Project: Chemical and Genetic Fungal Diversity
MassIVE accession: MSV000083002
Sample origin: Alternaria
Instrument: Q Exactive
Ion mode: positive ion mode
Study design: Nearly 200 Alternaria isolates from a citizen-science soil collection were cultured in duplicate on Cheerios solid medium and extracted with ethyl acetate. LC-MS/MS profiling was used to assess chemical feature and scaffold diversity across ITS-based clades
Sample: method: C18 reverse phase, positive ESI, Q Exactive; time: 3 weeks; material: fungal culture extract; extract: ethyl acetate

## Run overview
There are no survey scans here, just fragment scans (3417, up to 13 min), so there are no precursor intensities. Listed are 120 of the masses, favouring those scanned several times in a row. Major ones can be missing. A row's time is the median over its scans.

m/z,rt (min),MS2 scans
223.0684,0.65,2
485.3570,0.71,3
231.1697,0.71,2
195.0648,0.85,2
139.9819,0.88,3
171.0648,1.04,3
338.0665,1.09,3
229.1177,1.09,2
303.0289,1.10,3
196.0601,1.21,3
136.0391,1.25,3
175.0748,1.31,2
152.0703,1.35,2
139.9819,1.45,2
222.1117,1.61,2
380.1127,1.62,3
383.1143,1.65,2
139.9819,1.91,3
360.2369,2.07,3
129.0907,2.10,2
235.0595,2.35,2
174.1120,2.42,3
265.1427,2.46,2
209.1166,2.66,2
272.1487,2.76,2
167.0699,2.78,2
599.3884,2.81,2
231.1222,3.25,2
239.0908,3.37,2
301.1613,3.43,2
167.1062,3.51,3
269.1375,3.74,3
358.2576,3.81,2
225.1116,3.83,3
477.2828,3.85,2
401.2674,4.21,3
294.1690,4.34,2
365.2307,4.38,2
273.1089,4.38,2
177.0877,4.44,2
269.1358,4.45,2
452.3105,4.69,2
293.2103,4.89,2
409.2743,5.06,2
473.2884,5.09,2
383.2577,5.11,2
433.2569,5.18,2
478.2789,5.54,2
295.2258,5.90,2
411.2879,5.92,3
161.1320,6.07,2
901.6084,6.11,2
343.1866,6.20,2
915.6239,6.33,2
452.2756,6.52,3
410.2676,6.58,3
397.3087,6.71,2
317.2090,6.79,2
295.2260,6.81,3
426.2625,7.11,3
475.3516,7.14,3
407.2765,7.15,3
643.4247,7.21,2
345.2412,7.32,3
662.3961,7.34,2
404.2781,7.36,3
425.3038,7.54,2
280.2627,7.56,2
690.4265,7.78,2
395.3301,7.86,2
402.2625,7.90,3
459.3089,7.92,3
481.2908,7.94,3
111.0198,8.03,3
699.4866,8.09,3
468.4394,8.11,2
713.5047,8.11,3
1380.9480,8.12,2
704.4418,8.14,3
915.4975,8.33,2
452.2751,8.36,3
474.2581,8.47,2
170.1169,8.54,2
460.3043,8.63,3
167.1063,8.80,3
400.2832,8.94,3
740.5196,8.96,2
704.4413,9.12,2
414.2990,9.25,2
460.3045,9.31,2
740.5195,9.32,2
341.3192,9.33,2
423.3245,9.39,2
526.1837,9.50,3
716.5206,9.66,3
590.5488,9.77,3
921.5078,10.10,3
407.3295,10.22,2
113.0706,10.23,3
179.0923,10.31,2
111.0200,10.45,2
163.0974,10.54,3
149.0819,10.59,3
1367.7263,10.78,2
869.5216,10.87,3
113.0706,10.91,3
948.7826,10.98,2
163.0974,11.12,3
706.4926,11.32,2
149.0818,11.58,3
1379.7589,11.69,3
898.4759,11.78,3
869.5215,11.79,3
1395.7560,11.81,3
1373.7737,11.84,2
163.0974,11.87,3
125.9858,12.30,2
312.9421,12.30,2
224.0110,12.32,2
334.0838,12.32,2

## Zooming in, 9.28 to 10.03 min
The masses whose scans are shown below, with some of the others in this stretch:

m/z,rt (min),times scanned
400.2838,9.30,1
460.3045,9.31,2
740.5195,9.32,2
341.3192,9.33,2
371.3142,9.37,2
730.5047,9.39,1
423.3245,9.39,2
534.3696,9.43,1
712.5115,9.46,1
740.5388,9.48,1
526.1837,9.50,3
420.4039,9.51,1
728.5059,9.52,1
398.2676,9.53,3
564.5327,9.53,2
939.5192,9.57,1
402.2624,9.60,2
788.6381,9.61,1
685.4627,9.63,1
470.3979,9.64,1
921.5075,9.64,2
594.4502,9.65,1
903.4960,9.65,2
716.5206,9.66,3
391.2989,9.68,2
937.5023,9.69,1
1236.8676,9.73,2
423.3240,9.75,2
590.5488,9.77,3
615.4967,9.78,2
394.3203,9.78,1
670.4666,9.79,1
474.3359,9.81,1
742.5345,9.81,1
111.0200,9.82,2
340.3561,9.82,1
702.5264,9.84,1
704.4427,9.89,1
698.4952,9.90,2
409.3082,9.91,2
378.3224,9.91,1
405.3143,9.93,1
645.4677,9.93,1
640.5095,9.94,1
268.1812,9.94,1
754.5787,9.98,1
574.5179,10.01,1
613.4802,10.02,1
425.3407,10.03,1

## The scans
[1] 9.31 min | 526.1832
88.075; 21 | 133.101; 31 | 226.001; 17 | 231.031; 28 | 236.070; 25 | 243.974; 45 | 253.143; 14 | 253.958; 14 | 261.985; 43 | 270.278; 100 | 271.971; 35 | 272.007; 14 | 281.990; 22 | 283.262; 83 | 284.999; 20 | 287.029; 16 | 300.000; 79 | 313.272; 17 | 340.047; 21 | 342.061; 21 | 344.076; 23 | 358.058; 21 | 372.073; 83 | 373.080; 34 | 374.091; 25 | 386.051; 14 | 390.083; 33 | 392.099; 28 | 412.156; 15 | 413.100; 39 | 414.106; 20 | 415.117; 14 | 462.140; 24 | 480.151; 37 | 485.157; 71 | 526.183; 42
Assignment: Small ions: 133.101 C10H13+, 88.075 C4H10NO+. Formula: undetermined. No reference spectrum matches.

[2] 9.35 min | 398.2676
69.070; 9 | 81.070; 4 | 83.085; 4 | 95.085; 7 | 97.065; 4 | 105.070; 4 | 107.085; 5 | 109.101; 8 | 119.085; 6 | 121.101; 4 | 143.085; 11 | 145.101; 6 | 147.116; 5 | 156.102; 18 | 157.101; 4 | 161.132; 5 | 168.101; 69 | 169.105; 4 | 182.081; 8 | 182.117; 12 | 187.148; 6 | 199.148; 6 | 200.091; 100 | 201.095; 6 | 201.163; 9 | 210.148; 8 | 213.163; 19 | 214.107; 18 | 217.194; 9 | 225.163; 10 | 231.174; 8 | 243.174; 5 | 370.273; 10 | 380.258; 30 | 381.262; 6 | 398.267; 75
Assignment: Tentative composition C25H36NO3+. (p = 0.59).
Candidates, with the chance of each: 0.14 CC1CC(C)C2C(C=CC(C3(C)OC3C)C2C(=O)C2=C(O)C(C(C)C)N(C)C2=O)C1 as [M+H-H2O]+; 0.04 CC=C(C)C1C(C)=CC2C=CCC(C)C2C1C(O)=C1C(=O)C(C(C)C)N(C)C1=O as [M+H]+ (in silico); 0.82 none of these
Annotated peaks: 398.267 = C25H36NO3+ precursor; 380.258 = C25H34NO2+ loss of H2O; 370.273 = C24H36NO2+ loss of CO; 243.174 = C17H23O+; 231.174 = C16H23O+; 225.163 = C17H21+; 217.194 = C16H25+; 213.163 = C16H21+; 210.148 = C12H20NO2+; 201.163 = C15H21+; 199.148 = C15H19+; 187.148 = C14H19+; 182.117 = C10H16NO2+; 182.081 = C9H12NO3+; 168.101 = C9H14NO2+; 161.132 = C12H17+; 156.102 = C8H14NO2+; 147.116 = C11H15+; 145.101 = C11H13+; 143.085 = C11H11+; 119.085 = C9H11+; 109.101 = C8H13+; 107.085 = C8H11+; 95.085 = C7H11+; 81.070 = C6H9+; 69.070 = C5H9+

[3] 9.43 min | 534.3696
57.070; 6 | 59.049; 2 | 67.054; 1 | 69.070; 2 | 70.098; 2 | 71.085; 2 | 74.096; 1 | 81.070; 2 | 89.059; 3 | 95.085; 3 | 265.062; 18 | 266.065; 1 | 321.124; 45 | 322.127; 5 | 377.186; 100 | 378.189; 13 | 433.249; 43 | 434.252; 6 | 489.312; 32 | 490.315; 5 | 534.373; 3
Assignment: Losses from the precursor: C2H7N to 489.312. Small ions: 57.070 C4H9+. Ranked ion formulas (unconfirmed): C31H53NO4P+, score 0.19. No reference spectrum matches.

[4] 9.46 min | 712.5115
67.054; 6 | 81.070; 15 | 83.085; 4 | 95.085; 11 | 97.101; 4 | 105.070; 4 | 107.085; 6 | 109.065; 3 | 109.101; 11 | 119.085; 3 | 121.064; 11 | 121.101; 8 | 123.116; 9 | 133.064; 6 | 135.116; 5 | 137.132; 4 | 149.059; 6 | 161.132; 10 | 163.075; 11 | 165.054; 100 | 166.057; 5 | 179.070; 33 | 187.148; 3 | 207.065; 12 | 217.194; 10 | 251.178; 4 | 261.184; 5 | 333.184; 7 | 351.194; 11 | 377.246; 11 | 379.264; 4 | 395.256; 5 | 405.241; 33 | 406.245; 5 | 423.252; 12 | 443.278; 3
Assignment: Ranked ion formulas (unconfirmed): C43H70NO7+, score 0.55. The first would be C43H69NO7 as [M+H]+. Assuming C43H70NO7+: assigned product ions: 423.252 C27H35O4+, 395.256 C26H35O3+, 377.246 C26H33O2+, 351.194 C23H27O3+, 333.184 C23H25O2+, 261.184 C17H25O2+, 251.178 C19H23+, 217.194 C16H25+, 207.065 C11H11O4+, 179.070 C10H11O3+, 165.054 C9H9O3+, 163.075 C10H11O2+, 161.132 C12H17+, 149.059 C9H9O2+, 135.116 C10H15+, 133.064 C9H9O+, 123.116 C9H15+, 121.064 C8H9O+, 109.101 C8H13+, 107.085 C8H11+, 97.101 C7H13+, 95.085 C7H11+, 81.070 C6H9+, 67.054 C5H7+. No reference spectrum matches.

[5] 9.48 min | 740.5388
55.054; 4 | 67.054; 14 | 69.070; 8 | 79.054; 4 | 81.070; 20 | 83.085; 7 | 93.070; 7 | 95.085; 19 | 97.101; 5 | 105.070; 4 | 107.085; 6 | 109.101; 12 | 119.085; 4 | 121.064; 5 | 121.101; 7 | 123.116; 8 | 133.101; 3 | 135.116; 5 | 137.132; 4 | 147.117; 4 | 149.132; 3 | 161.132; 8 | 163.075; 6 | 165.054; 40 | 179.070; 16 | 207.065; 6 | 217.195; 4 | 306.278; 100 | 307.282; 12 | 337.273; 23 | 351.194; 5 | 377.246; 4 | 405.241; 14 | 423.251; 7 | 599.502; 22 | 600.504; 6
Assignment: Small ions: 161.132 C12H17+, 135.116 C10H15+, 123.116 C9H15+, 109.101 C8H13+, 107.085 C8H11+, 97.101 C7H13+, 95.085 C7H11+, 93.070 C7H9+, 83.085 C6H11+, 81.070 C6H9+, 69.070 C5H9+, 67.054 C5H7+. Formula: undetermined. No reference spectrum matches.

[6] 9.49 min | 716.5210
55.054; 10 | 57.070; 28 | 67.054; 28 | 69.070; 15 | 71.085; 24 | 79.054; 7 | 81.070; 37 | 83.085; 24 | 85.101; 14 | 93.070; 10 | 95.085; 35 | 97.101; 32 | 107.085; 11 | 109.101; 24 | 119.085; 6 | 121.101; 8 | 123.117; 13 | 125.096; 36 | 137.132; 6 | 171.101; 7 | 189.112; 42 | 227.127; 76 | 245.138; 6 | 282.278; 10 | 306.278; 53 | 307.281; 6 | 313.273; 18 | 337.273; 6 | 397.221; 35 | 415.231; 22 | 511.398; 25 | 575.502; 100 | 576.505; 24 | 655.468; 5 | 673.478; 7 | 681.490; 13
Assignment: Likely formula C39H74NO8P ([M+H]+, ion C39H75NO8P+). A better scan would help confirm this. (p = 0.91).
Annotated peaks: 673.478 = C37H70O8P+ loss of C2H5N; 655.468 = C37H68O7P+ loss of C2H7NO; 575.502 = C37H67O4+; 337.273 = C21H37O3+; 313.273 = C19H37O3+; 306.278 = C20H36NO+; 282.278 = C18H36NO+; 245.138 = C12H21O5+; 227.127 = C12H19O4+; 189.112 = C9H17O4+; 171.101 = C9H15O3+; 137.132 = C10H17+; 125.096 = C8H13O+; 123.117 = C9H15+; 119.085 = C9H11+; 109.101 = C8H13+; 107.085 = C8H11+; 97.101 = C7H13+; 95.085 = C7H11+; 93.070 = C7H9+; 85.101 = C6H13+; 83.085 = C6H11+; 81.070 = C6H9+; 79.054 = C6H7+; 71.085 = C5H11+; 69.070 = C5H9+; 67.054 = C5H7+; 57.070 = C4H9+; 55.054 = C4H7+

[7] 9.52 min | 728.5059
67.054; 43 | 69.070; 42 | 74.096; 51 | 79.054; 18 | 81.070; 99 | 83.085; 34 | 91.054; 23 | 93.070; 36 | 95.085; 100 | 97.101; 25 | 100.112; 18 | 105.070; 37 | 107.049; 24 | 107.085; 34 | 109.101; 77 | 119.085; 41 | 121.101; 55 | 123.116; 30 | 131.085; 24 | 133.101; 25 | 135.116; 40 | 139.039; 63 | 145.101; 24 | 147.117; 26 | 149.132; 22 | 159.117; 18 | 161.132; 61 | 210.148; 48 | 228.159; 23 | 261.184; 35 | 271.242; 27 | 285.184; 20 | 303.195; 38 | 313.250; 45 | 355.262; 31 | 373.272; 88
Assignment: Small ions: 161.132 C12H17+, 159.117 C12H15+, 149.132 C11H17+, 147.117 C11H15+, 145.101 C11H13+, 139.039 C7H7O3+, 135.116 C10H15+, 133.101 C10H13+, 131.085 C10H11+, 123.116 C9H15+, 119.085 C9H11+, 109.101 C8H13+, 107.085 C8H11+, 107.049 C7H7O+, 105.070 C8H9+, 100.112 C6H14N+, 97.101 C7H13+, 95.085 C7H11+, 93.070 C7H9+, 91.054 C7H7+, 83.085 C6H11+, 81.070 C6H9+, 79.054 C6H7+, 74.096 C4H12N+, 69.070 C5H9+, 67.054 C5H7+. Ranked ion formulas (unconfirmed): C43H70NO8+, score 0.18. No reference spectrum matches.

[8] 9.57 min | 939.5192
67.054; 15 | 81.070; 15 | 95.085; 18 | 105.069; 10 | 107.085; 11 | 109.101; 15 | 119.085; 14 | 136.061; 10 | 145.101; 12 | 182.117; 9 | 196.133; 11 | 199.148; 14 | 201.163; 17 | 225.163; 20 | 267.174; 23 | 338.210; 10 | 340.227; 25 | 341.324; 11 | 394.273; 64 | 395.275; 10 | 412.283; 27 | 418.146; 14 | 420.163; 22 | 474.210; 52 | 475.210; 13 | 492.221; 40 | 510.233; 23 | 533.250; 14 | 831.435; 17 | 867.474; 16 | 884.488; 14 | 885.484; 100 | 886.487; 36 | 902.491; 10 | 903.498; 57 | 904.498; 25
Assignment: Losses from the precursor: 2 H2O to 903.498. Small ions: 145.101 C11H13+, 136.061 C5H6N5+, 119.085 C9H11+, 109.101 C8H13+, 107.085 C8H11+, 105.069 C8H9+, 95.085 C7H11+, 81.070 C6H9+, 67.054 C5H7+. Formula: undetermined. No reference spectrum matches.

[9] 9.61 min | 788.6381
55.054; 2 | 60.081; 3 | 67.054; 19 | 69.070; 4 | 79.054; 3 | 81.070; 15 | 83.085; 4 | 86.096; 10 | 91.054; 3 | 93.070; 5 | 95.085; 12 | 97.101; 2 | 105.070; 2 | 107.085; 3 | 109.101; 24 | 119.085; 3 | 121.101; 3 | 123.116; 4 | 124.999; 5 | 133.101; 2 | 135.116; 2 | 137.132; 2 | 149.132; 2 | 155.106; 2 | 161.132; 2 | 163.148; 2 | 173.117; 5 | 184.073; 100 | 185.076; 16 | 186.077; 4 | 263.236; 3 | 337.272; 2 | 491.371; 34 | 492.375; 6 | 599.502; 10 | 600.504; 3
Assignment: Small ions: 173.117 C9H17O3+, 109.101 C8H13+, 95.085 C7H11+, 86.096 C5H12N+, 81.070 C6H9+, 67.054 C5H7+. Formula: undetermined. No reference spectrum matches.

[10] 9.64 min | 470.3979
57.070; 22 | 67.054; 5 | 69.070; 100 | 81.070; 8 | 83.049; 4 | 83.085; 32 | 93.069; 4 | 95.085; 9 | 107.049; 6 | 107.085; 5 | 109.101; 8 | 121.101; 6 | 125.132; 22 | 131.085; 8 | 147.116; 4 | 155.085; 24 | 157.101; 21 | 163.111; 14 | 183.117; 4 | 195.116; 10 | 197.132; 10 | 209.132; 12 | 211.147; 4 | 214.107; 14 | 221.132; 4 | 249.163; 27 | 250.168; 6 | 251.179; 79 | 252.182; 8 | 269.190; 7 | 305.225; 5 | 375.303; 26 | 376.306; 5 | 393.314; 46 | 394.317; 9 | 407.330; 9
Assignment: Tentative composition C31H52NO2+. (p = 0.57).
Annotated peaks: 407.330 = C29H43O+; 393.314 = C28H41O+; 375.303 = C28H39+; 269.190 = C19H25O+; 251.179 = C19H23+; 249.163 = C19H21+; 221.132 = C17H17+; 211.147 = C16H19+; 209.132 = C16H17+; 197.132 = C15H17+; 195.116 = C15H15+; 183.117 = C14H15+; 163.111 = C11H15O+; 157.101 = C12H13+; 155.085 = C12H11+; 147.116 = C11H15+; 131.085 = C10H11+; 125.132 = C9H17+; 109.101 = C8H13+; 107.085 = C8H11+; 107.049 = C7H7O+; 95.085 = C7H11+; 83.085 = C6H11+; 83.049 = C5H7O+; 81.070 = C6H9+; 69.070 = C5H9+; 67.054 = C5H7+; 57.070 = C4H9+

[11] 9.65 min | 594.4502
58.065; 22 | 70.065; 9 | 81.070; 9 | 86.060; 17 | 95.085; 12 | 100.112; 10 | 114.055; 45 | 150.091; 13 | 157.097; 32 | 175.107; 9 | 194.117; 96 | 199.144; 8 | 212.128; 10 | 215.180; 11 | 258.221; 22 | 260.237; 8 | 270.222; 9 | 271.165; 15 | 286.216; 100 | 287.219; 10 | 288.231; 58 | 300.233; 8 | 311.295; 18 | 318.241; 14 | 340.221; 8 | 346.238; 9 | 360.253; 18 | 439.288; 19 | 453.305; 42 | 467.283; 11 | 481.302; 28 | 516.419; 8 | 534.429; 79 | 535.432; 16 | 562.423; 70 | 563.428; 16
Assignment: Tentative composition C38H60NO4+. (p = 0.65).
Annotated peaks: 562.423 = C37H56NO3+ loss of CH4O; 534.429 = C36H56NO2+ loss of C2H4O2; 516.419 = C36H54NO+ loss of C2H6O3; 360.253 = C22H34NO3+; 346.238 = C21H32NO3+; 318.241 = C20H32NO2+; 311.295 = C20H39O2+; 288.231 = C19H30NO+; 286.216 = C19H28NO+; 270.222 = C19H28N+; 260.237 = C18H30N+; 258.221 = C18H28N+; 215.180 = C16H23+; 212.128 = C11H18NO3+; 194.117 = C11H16NO2+; 150.091 = C9H12NO+; 114.055 = C5H8NO2+; 100.112 = C6H14N+; 95.085 = C7H11+; 86.060 = C4H8NO+; 81.070 = C6H9+; 70.065 = C4H8N+; 58.065 = C3H8N+

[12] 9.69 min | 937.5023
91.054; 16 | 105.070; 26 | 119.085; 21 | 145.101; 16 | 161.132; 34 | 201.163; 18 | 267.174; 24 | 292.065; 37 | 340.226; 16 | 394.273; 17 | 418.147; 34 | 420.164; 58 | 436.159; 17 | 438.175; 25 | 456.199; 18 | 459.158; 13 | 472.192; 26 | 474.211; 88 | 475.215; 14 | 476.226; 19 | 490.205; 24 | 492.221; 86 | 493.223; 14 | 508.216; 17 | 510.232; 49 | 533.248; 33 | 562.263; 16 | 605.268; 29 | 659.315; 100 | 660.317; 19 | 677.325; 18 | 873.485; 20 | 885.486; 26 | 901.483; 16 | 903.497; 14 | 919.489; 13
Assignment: Losses from the precursor: 2 H2O to 901.483, CH2O2 + H2O to 873.485. Small ions: 161.132 C12H17+, 145.101 C11H13+, 119.085 C9H11+, 105.070 C8H9+, 91.054 C7H7+. Formula: undetermined. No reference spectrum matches.

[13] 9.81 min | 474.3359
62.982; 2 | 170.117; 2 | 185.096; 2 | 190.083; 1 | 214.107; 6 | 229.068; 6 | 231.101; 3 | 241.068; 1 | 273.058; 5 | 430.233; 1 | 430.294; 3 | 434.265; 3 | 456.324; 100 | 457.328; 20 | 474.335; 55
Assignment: Tentative composition C32H44NO2+. (p = 0.52).
Annotated peaks: 474.335 = C32H44NO2+ precursor; 456.324 = C32H42NO+ loss of H2O

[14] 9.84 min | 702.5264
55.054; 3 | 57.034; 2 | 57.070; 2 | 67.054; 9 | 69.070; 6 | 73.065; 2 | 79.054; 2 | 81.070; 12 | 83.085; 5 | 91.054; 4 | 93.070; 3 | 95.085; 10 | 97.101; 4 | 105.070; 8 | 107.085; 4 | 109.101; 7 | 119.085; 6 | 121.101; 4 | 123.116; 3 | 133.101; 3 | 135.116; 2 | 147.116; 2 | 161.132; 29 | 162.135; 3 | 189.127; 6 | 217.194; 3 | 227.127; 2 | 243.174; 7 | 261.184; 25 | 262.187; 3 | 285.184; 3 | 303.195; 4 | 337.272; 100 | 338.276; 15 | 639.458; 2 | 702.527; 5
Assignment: Small ions: 161.132 C12H17+, 119.085 C9H11+, 109.101 C8H13+, 105.070 C8H9+, 95.085 C7H11+, 83.085 C6H11+, 81.070 C6H9+, 69.070 C5H9+, 67.054 C5H7+. Ranked ion formulas (unconfirmed): C42H72NO7+, score 0.23. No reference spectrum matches.

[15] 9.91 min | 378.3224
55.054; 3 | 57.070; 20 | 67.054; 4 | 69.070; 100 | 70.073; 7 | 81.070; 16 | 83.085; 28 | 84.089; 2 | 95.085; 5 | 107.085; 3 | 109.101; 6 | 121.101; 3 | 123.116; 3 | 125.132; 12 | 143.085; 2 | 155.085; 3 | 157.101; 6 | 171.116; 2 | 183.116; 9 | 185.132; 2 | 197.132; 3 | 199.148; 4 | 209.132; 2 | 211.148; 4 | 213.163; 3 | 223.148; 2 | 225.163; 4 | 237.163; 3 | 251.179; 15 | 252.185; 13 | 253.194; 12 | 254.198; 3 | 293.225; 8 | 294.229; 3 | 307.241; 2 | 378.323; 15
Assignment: Tentative composition C28H41+. What was isolated is the M+1 isotope of that ion. (p = 0.76)

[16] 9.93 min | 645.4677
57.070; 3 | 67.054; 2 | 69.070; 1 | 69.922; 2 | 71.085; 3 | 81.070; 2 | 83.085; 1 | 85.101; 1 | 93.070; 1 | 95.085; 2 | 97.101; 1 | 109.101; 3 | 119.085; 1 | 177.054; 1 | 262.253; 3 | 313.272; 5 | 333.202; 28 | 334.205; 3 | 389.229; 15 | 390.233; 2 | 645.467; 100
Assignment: Likely formula C37H66O7 ([M+Na]+, ion C37H66NaO7+). (p = 0.71).
Annotated peaks: 645.467 = C37H66NaO7+ precursor; 389.229 = C21H34NaO5+; 333.202 = C18H30NaO4+; 313.272 = C19H37O3+; 177.054 = C10H9O3+; 109.101 = C8H13+; 95.085 = C7H11+; 85.101 = C6H13+; 83.085 = C6H11+; 81.070 = C6H9+; 71.085 = C5H11+; 69.070 = C5H9+; 67.054 = C5H7+; 57.070 = C4H9+

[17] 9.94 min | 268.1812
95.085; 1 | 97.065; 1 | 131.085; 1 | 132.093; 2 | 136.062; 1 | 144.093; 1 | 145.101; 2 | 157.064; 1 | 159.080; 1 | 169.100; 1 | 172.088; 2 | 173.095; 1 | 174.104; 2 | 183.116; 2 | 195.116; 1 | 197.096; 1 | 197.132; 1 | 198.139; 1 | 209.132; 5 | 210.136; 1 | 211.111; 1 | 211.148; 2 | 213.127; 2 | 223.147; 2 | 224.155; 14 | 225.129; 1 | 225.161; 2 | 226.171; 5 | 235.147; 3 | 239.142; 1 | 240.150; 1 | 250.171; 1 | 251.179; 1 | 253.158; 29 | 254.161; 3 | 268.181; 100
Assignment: Likely calcium adduct ion: CaC13H28N2O+. (p = 0.58)

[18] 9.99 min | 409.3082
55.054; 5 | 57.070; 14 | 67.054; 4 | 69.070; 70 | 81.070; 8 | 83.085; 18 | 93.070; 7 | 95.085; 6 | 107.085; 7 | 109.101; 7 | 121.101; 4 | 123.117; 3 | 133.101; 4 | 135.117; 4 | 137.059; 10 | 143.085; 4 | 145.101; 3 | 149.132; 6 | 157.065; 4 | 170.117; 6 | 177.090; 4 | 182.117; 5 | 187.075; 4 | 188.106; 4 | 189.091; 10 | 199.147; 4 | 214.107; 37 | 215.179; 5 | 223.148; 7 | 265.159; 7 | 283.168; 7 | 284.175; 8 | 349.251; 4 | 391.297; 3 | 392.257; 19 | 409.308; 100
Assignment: Tentative composition C28H41O2+. (p = 0.77).
Annotated peaks: 409.308 = C28H41O2+ precursor; 349.251 = C25H33O+ loss of C3H8O; 284.175 = C19H24O2+•; 283.168 = C19H23O2+; 265.159 = C19H21O+; 223.148 = C17H19+; 215.179 = C16H23+; 199.147 = C15H19+; 189.091 = C12H13O2+; 187.075 = C12H11O2+; 177.090 = C11H13O2+; 157.065 = C11H9O+; 149.132 = C11H17+; 145.101 = C11H13+; 143.085 = C11H11+; 137.059 = C8H9O2+; 135.117 = C10H15+; 133.101 = C10H13+; 123.117 = C9H15+; 109.101 = C8H13+; 107.085 = C8H11+; 95.085 = C7H11+; 93.070 = C7H9+; 83.085 = C6H11+; 81.070 = C6H9+; 69.070 = C5H9+; 67.054 = C5H7+; 57.070 = C4H9+; 55.054 = C4H7+

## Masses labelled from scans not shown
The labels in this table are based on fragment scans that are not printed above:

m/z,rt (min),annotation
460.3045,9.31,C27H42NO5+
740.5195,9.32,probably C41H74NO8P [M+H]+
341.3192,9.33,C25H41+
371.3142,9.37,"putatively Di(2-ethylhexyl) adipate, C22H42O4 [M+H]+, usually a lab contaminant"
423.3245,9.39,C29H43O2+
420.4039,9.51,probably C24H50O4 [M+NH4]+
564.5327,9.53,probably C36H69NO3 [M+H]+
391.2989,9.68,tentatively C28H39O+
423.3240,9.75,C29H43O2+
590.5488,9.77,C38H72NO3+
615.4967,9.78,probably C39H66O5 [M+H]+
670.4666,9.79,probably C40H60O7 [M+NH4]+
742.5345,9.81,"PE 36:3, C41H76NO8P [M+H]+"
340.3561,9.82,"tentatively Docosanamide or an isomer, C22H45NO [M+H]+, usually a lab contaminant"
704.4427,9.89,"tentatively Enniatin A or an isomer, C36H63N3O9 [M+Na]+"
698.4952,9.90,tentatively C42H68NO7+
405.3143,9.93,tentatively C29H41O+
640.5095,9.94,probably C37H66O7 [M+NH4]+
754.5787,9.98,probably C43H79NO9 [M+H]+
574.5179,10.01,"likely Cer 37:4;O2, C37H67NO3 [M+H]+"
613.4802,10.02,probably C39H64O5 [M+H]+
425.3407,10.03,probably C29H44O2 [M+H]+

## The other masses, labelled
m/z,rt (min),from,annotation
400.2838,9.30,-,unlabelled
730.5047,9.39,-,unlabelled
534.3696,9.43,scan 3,unlabelled
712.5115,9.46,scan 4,unlabelled
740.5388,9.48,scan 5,unlabelled
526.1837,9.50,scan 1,unlabelled
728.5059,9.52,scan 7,unlabelled
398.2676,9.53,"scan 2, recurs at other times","tentatively C25H36NO3+ (perhaps background, or a peak's tail)"
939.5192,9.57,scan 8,unlabelled
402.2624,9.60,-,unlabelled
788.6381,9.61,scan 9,unlabelled
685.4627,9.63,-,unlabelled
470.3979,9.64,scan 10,tentatively C31H52NO2+
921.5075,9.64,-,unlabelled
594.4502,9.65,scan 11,tentatively C38H60NO4+
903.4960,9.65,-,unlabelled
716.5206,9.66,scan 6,probably C39H74NO8P [M+H]+
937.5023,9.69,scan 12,unlabelled
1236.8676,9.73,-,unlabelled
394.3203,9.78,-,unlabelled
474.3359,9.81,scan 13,tentatively C32H44NO2+
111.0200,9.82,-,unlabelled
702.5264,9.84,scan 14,unlabelled
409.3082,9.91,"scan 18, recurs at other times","tentatively C28H41O2+ (perhaps background, or a peak's tail)"
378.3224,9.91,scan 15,perhaps an isotope peak of C28H41+
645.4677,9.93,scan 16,probably C37H66O7 [M+Na]+
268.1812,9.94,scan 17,probably a calcium adduct ion